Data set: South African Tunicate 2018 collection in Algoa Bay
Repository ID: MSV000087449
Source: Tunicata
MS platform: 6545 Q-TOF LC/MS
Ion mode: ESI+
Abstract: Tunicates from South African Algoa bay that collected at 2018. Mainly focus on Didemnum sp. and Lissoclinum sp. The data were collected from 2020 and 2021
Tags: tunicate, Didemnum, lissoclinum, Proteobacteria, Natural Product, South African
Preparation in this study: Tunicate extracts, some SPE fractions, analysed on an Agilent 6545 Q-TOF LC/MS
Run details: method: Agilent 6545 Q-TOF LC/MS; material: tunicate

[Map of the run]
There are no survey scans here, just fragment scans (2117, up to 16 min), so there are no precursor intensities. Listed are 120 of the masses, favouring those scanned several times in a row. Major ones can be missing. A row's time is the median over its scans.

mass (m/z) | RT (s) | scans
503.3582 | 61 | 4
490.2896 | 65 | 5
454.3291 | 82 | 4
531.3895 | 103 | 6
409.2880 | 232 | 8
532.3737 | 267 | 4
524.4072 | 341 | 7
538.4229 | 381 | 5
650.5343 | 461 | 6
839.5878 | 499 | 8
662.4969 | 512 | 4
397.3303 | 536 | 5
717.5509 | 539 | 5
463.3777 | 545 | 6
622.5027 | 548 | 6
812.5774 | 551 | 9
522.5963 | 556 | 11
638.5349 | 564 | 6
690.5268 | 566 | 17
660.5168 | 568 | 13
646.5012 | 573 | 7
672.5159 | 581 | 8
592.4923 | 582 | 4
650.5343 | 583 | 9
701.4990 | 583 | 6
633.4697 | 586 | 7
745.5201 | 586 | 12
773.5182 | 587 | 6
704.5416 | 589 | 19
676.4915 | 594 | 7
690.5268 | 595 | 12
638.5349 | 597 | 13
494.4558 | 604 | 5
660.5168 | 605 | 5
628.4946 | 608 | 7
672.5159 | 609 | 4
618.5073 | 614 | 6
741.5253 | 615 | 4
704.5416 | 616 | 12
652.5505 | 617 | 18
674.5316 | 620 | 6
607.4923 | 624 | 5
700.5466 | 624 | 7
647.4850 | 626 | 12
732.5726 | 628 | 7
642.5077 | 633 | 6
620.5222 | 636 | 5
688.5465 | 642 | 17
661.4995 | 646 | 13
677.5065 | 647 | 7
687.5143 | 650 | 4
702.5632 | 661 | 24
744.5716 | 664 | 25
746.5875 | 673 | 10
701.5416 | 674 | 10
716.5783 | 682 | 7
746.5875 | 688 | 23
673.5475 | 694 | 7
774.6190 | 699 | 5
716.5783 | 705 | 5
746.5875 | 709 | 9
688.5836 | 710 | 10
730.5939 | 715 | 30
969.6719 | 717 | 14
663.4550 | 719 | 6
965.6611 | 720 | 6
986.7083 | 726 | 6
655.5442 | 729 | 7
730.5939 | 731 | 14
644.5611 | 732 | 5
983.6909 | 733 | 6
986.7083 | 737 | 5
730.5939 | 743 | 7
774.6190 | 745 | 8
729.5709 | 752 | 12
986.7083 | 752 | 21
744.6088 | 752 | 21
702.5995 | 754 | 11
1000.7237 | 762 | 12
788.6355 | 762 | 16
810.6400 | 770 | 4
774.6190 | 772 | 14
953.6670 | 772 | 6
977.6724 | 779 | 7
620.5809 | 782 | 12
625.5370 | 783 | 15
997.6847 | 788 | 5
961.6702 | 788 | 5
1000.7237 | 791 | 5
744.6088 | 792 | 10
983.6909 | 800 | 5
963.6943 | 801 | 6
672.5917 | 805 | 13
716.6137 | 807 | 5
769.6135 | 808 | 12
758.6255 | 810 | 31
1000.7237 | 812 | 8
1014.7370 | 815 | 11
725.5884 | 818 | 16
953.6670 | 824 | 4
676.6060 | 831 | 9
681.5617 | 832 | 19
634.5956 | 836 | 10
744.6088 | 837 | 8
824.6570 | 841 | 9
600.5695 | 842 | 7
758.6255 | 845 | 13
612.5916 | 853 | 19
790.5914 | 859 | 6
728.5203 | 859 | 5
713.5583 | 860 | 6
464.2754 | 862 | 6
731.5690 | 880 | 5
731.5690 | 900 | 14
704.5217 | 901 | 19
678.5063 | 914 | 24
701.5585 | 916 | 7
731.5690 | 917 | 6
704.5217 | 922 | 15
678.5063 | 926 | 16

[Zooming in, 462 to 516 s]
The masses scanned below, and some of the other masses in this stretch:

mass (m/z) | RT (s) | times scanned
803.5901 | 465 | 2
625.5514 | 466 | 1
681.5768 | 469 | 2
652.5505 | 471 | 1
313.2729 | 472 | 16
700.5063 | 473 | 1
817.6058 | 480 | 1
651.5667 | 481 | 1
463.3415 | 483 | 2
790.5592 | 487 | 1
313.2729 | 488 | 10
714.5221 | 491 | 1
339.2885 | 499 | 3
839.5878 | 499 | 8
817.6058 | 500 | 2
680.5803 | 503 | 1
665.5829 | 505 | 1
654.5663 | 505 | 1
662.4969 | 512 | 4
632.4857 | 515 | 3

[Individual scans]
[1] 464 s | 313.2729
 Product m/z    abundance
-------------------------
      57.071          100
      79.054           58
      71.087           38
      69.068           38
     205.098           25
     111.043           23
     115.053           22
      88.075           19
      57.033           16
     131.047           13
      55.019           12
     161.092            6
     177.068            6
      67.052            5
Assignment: Tentative composition C19H37O3+.

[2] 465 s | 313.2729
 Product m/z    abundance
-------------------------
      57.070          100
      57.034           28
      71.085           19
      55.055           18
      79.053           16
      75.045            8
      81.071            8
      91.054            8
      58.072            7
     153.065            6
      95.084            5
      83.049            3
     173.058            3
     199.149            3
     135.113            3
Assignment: The ion is C19H37O3+. (p = 1.00).
Peak formulas, by exact mass: 55.055 C4H7+ | 57.034 C3H5O+ | 57.070 C4H9+ | 71.085 C5H11+ | 75.045 C3H7O2+ | 79.053 C6H7+ | 91.054 C7H7+

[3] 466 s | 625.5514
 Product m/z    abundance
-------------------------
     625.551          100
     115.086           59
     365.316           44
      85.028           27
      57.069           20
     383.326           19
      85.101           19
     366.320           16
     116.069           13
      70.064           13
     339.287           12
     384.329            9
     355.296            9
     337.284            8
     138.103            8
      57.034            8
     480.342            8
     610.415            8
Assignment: Ion C37H73N2O5+, likely [M+H]+ of C37H72N2O5; structure open. (p = 0.99).
Peak formulas, by exact mass: 57.034 C3H5O+ | 57.069 C4H9+ | 70.064 C4H8N+ | 85.028 C4H5O2+ | 85.101 C6H13+ | 115.086 C5H11N2O+ | 116.069 C5H10NO2+ | 337.284 C20H37N2O2+ | 339.287 C21H39O3+ | 365.316 C22H41N2O2+ | 383.326 C22H43N2O3+ | 625.551 C37H73N2O5+ (precursor)
Candidates for C37H72N2O5 [M+H]+, with the chance of each: Ornithine-containing lipid, CC(C)CCCCCCCCCCCC(=O)OC(CCCCCCCCCCCC(C)C)CC(=O)NC(CCCN)C(=O)O, p=15% | CCCCCCCCCCCCCCCCC(=O)OC(CCCCCCC)CCCCCCC(=O)NC(CCCN)C(=O)O, p=7% | CCCCCCCCCCCCCCC(=O)OC(CCCCCCCCCCCCCC)CC(=O)NC(CCCN)C(=O)O (in silico), p=5% | none of these, p=73%

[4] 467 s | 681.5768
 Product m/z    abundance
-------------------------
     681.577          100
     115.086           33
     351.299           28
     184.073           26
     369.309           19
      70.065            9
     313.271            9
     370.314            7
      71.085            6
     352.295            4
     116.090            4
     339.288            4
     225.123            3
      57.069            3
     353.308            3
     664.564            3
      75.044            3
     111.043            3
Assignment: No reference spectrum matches. Candidate ion formulas, none certain: C40H77N2O6+, score 0.40. Small ions: 115.086 C5H11N2O+, 75.044 C3H7O2+, 71.085 C5H11+, 70.065 C4H8N+, 57.069 C4H9+. Possible markers: 70.065 (proline immonium).

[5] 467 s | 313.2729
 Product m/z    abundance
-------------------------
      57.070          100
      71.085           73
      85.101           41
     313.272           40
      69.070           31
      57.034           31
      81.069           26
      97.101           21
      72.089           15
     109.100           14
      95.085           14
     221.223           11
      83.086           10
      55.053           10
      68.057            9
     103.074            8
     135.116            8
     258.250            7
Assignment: Likely the lipid MG 16:0 (C19H38O4, [M+H-H2O]+). (p = 0.89).
Peak formulas, by exact mass: 55.053 C4H7+ | 57.034 C3H5O+ | 57.070 C4H9+ | 69.070 C5H9+ | 71.085 C5H11+ | 81.069 C6H9+ | 83.086 C6H11+ | 85.101 C6H13+ | 95.085 C7H11+ | 97.101 C7H13+ | 103.074 C5H11O2+ | 109.100 C8H13+ | 135.116 C10H15+ | 313.272 C19H37O3+ (precursor)

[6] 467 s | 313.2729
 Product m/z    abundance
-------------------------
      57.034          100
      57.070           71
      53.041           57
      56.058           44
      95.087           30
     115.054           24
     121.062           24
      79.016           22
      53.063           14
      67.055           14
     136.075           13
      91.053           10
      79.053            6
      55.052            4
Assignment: Tentative composition C19H37O3+.

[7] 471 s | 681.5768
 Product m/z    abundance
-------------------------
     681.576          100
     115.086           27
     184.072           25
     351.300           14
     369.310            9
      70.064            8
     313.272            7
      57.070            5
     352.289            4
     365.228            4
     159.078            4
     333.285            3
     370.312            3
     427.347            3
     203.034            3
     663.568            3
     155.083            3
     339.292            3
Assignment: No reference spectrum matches. Formula: undetermined. Small ions: 115.086 C5H11N2O+, 70.064 C4H8N+, 57.070 C4H9+. Possible markers: 70.064 (proline immonium).

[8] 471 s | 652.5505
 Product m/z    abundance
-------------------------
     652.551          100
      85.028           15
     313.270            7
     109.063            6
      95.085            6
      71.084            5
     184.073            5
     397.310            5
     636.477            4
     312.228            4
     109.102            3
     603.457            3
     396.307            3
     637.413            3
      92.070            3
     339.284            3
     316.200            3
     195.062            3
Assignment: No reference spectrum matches. Formula: undetermined. Small ions: 95.085 C7H11+, 92.070 C3H10NO2+, 85.028 C4H5O2+.

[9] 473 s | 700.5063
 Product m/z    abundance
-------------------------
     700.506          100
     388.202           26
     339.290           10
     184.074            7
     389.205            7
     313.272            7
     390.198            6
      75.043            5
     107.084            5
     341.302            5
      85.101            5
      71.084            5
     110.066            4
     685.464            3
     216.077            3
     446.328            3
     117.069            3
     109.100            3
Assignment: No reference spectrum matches. Formula: undetermined. Small ions: 117.069 C9H9+, 109.100 C8H13+, 85.101 C6H13+, 75.043 C3H7O2+, 71.084 C5H11+.

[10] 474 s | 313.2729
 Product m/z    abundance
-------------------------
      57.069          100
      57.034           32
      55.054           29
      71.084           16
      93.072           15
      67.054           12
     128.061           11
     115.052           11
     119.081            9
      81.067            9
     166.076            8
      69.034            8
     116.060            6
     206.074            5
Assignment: Ion C19H37O3+, likely [M+H]+ of C19H36O3; structure open. (p = 0.83).
Peak formulas, by exact mass: 55.054 C4H7+ | 57.034 C3H5O+ | 57.069 C4H9+ | 67.054 C5H7+ | 69.034 C4H5O+

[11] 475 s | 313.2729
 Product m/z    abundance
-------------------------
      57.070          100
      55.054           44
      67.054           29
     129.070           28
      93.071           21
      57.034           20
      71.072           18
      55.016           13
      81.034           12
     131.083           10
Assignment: Ion C19H37O3+, likely [M+H]+ of C19H36O3; structure open. (p = 0.82).
Peak formulas, by exact mass: 55.054 C4H7+ | 57.034 C3H5O+ | 57.070 C4H9+ | 67.054 C5H7+

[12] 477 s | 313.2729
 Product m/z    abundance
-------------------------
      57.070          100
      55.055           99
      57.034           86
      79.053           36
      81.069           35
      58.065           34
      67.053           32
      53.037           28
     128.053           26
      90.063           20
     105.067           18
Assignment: Ion C19H37O3+, likely [M+H]+ of C19H36O3; structure open. This scan alone may not settle the call. (p = 0.81).
Peak formulas, by exact mass: 55.055 C4H7+ | 57.034 C3H5O+ | 57.070 C4H9+ | 81.069 C6H9+

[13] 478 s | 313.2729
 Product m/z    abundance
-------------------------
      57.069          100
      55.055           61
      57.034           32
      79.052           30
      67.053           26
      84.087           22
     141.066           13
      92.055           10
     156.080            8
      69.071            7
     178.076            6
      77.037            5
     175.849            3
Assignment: Ion C19H37O3+, likely [M+H]+ of C19H36O3; structure open. This scan alone may not settle the call. (p = 0.81).
Peak formulas, by exact mass: 55.055 C4H7+ | 57.034 C3H5O+ | 57.069 C4H9+ | 67.053 C5H7+

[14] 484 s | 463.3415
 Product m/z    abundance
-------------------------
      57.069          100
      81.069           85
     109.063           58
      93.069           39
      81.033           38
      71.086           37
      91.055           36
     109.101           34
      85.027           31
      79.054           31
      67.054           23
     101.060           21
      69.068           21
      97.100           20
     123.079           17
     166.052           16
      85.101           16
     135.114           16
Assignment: Tentative composition C28H47O5+. (p = 0.86).
Peak formulas, by exact mass: 57.069 C4H9+ | 67.054 C5H7+ | 71.086 C5H11+ | 79.054 C6H7+ | 81.033 C5H5O+ | 81.069 C6H9+ | 85.027 C4H5O2+ | 85.101 C6H13+ | 91.055 C7H7+ | 93.069 C7H9+ | 97.100 C7H13+ | 101.060 C5H9O2+ | 109.063 C7H9O+ | 109.101 C8H13+ | 123.079 C8H11O+

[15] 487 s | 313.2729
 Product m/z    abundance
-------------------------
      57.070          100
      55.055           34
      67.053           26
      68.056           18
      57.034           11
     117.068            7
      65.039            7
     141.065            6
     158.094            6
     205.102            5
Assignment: Ion C19H37O3+, likely [M+H]+ of C19H36O3; structure open. (p = 0.84).
Peak formulas, by exact mass: 55.055 C4H7+ | 57.034 C3H5O+ | 57.070 C4H9+ | 65.039 C5H5+ | 67.053 C5H7+ | 117.068 C9H9+

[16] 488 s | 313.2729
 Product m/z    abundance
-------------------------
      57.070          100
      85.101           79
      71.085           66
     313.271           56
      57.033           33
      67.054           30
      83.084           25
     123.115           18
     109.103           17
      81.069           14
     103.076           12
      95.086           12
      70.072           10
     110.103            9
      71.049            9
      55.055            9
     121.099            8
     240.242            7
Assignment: Likely the lipid MG 16:0 (C19H38O4, [M+H-H2O]+). (p = 0.89).
Peak formulas, by exact mass: 55.055 C4H7+ | 57.033 C3H5O+ | 57.070 C4H9+ | 67.054 C5H7+ | 71.049 C4H7O+ | 71.085 C5H11+ | 81.069 C6H9+ | 83.084 C6H11+ | 85.101 C6H13+ | 95.086 C7H11+ | 103.076 C5H11O2+ | 313.271 C19H37O3+ (precursor)

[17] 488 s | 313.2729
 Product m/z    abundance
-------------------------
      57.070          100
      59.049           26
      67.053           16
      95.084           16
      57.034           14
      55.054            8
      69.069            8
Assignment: Ion C19H37O3+, likely [M+H]+ of C19H36O3; structure open. (p = 0.83).
Peak formulas, by exact mass: 55.054 C4H7+ | 57.070 C4H9+ | 59.049 C3H7O+ | 67.053 C5H7+

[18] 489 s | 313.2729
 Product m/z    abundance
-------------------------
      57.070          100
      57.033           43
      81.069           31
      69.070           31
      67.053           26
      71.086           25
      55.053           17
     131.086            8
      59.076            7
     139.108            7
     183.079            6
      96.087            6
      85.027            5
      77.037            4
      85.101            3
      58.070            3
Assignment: Likely the lipid MG 16:0 (C19H38O4, [M+H-H2O]+). (p = 0.84).
Peak formulas, by exact mass: 55.053 C4H7+ | 57.033 C3H5O+ | 57.070 C4H9+ | 69.070 C5H9+ | 81.069 C6H9+ | 131.086 C10H11+

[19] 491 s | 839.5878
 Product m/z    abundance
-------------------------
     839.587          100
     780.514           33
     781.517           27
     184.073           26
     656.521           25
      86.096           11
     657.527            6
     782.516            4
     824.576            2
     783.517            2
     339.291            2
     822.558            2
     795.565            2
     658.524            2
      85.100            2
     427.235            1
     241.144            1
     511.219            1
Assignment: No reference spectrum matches. Formula: undetermined. Neutral losses: C3H9N to 780.514. Small ions: 86.096 C5H12N+.

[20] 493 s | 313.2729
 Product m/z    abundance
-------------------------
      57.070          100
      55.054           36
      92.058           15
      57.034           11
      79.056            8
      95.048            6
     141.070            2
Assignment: Ion C19H37O3+, likely [M+H]+ of C19H36O3; structure open. (p = 0.84).
Peak formulas, by exact mass: 55.054 C4H7+ | 57.034 C3H5O+ | 57.070 C4H9+ | 95.048 C6H7O+

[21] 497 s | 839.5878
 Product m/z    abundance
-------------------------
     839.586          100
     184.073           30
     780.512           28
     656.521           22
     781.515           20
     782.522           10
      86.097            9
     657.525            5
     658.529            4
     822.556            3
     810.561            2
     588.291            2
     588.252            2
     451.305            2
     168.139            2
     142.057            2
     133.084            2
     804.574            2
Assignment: Tentatively the lipid PC 38:6;O (C46H80NO9P, [M+NH4]+). This ion alone may not settle the call. (p = 0.55).
Peak formulas, by exact mass: 86.097 C5H12N+ | 658.529 C41H73NO3P+ | 780.512 C43H75NO9P+ (loss of C3H9N) | 810.561 C45H81NO9P+ (loss of CH3N) | 822.556 C46H81NO9P+ (loss of NH3) | 839.586 C46H84N2O9P+ (precursor)

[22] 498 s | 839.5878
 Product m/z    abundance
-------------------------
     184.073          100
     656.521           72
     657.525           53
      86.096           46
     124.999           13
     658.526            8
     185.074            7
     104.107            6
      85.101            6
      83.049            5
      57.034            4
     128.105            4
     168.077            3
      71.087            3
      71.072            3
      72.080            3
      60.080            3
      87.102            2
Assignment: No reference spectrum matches. Formula: undetermined. Small ions: 104.107 C5H14NO+, 86.096 C5H12N+, 85.101 C6H13+.

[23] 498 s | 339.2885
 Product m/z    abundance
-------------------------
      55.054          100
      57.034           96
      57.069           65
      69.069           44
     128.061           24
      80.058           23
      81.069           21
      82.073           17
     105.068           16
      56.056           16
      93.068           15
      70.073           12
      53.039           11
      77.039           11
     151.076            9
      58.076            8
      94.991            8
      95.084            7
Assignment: Ion C21H39O3+, likely [M+H]+ of C21H38O3; structure open. (p = 0.76).
Peak formulas, by exact mass: 53.039 C4H5+ | 55.054 C4H7+ | 57.034 C3H5O+ | 57.069 C4H9+ | 69.069 C5H9+ | 81.069 C6H9+ | 95.084 C7H11+
Candidates for C21H38O3 [M+H]+, with the chance of each: Glycidyl oleate, CCCCCCCCC=CCCCCCCCC(=O)OCC1CO1, p=36% | none of these, p=64%

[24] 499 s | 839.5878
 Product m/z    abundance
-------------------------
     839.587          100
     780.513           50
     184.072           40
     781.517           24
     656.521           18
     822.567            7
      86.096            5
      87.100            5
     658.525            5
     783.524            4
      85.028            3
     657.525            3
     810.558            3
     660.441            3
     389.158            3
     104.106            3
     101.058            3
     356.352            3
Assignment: Tentative composition C46H84N2O9P+. This ion alone may not settle the call. (p = 0.51).
Peak formulas, by exact mass: 85.028 C4H5O2+ | 86.096 C5H12N+ | 104.106 C5H14NO+ | 356.352 C22H46NO2+ | 780.513 C43H75NO9P+ (loss of C3H9N) | 810.558 C45H81NO9P+ (loss of CH3N) | 839.587 C46H84N2O9P+ (precursor)

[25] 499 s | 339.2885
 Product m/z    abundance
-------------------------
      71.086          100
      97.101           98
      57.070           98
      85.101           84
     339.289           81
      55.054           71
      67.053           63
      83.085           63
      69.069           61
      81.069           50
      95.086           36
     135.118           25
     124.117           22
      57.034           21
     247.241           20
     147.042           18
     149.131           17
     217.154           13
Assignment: The ion is C21H39O3+. (p = 1.00).
Peak formulas, by exact mass: 55.054 C4H7+ | 57.034 C3H5O+ | 57.070 C4H9+ | 67.053 C5H7+ | 69.069 C5H9+ | 71.086 C5H11+ | 81.069 C6H9+ | 83.085 C6H11+ | 85.101 C6H13+ | 95.086 C7H11+ | 97.101 C7H13+ | 247.241 C18H31+ (loss of C3H8O3) | 339.289 C21H39O3+ (precursor)

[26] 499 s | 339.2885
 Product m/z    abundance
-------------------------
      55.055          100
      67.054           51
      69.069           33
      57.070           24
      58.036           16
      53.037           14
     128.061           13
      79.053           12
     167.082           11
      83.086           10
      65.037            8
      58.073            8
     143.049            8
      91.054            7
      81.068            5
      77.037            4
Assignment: Ion C21H39O3+, likely [M+H]+ of C21H38O3; structure open. (p = 0.76).
Peak formulas, by exact mass: 53.037 C4H5+ | 55.055 C4H7+ | 57.070 C4H9+ | 67.054 C5H7+ | 69.069 C5H9+ | 79.053 C6H7+ | 91.054 C7H7+
Candidates for C21H38O3 [M+H]+, with the chance of each: Glycidyl oleate, CCCCCCCCC=CCCCCCCCC(=O)OCC1CO1, p=36% | none of these, p=64%

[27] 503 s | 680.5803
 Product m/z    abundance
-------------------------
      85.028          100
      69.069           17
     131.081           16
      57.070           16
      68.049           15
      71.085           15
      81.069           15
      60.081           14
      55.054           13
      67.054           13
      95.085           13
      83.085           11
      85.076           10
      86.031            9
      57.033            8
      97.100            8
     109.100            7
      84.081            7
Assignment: Tentative composition C41H78NO6+. This scan alone may not settle the call. (p = 0.60).
Peak formulas, by exact mass: 55.054 C4H7+ | 57.033 C3H5O+ | 57.070 C4H9+ | 67.054 C5H7+ | 69.069 C5H9+ | 71.085 C5H11+ | 81.069 C6H9+ | 83.085 C6H11+ | 85.028 C4H5O2+ | 95.085 C7H11+ | 97.100 C7H13+

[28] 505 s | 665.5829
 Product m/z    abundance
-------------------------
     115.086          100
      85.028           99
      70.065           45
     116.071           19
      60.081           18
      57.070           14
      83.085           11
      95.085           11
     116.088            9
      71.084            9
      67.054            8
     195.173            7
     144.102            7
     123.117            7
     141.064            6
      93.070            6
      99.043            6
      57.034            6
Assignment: Tentative composition C40H77N2O5+. This spectrum alone may not be enough to confirm it. (p = 0.58).
Peak formulas, by exact mass: 57.034 C3H5O+ | 57.070 C4H9+ | 60.081 C3H10N+ | 67.054 C5H7+ | 70.065 C4H8N+ | 71.084 C5H11+ | 83.085 C6H11+ | 85.028 C4H5O2+ | 93.070 C7H9+ | 95.085 C7H11+ | 99.043 C5H7O2+ | 115.086 C5H11N2O+ | 116.071 C5H10NO2+ | 123.117 C9H15+ | 141.064 C6H9N2O2+ | 144.102 C7H14NO2+ | 195.173 C13H23O+
Candidates for C40H76N2O5 [M+H]+, with the chance of each: CCCCCCCCCCCCCC(CC(=O)NC(CCCN)C(=O)O)OC(=O)CCCCCCCCCC1CC1CCCCCC, p=10% | CCCCCCCCCC=CCCCCCCCC(=O)OC(CCCCCCCC)CCCCCCC(=O)NC(CCCN)C(=O)O, p=5% | CCCCCCC=CCCCCCCCC(=O)OC(CCCCCCCCCC)CCCCCCCC(=O)NC(CCCN)C(=O)O, p=3% | CCCCCCCCC=CCCCC(CCCCCCCC(=O)NC(CCCN)C(=O)O)OC(=O)CCCCCCCCCCCC, p=3% | none of these, p=79%

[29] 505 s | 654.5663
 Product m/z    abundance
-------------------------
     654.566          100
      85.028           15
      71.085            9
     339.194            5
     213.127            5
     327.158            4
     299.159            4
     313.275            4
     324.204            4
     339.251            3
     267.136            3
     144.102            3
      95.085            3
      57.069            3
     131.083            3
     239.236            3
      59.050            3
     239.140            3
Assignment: Tentative composition C39H76NO6+. This scan alone may not settle the call.

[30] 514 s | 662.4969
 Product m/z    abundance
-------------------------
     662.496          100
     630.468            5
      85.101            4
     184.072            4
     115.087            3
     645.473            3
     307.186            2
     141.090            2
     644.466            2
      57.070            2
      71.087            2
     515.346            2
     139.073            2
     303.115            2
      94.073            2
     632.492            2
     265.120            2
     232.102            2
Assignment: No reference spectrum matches. Formula: undetermined. Neutral losses: CH4O to 630.468. Small ions: 115.087 C5H11N2O+, 85.101 C6H13+, 57.070 C4H9+.

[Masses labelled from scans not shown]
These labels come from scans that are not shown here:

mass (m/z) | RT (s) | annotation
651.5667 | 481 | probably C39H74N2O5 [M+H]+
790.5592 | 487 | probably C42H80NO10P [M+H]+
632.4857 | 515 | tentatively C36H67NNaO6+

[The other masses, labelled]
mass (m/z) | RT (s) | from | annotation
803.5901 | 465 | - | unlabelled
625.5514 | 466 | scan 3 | probably C37H72N2O5 [M+H]+
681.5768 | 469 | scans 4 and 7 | unlabelled
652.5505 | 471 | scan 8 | unlabelled
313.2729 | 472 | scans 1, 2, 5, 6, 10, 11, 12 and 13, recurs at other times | likely MG 16:0, C19H38O4 [M+H-H2O]+ (perhaps background, or a peak's tail)
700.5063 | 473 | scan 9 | unlabelled
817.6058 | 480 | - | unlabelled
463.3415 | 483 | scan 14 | tentatively C28H47O5+
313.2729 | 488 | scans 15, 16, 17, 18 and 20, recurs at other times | likely MG 16:0, C19H38O4 [M+H-H2O]+ (perhaps background, or a peak's tail)
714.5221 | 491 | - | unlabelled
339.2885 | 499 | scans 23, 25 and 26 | probably C21H38O3 [M+H]+
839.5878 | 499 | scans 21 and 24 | tentatively PC 38:6;O, C46H80NO9P [M+NH4]+
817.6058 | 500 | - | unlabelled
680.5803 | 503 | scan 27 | tentatively C41H78NO6+
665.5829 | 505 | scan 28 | tentatively C40H77N2O5+
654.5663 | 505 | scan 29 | tentatively C39H76NO6+
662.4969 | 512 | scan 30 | unlabelled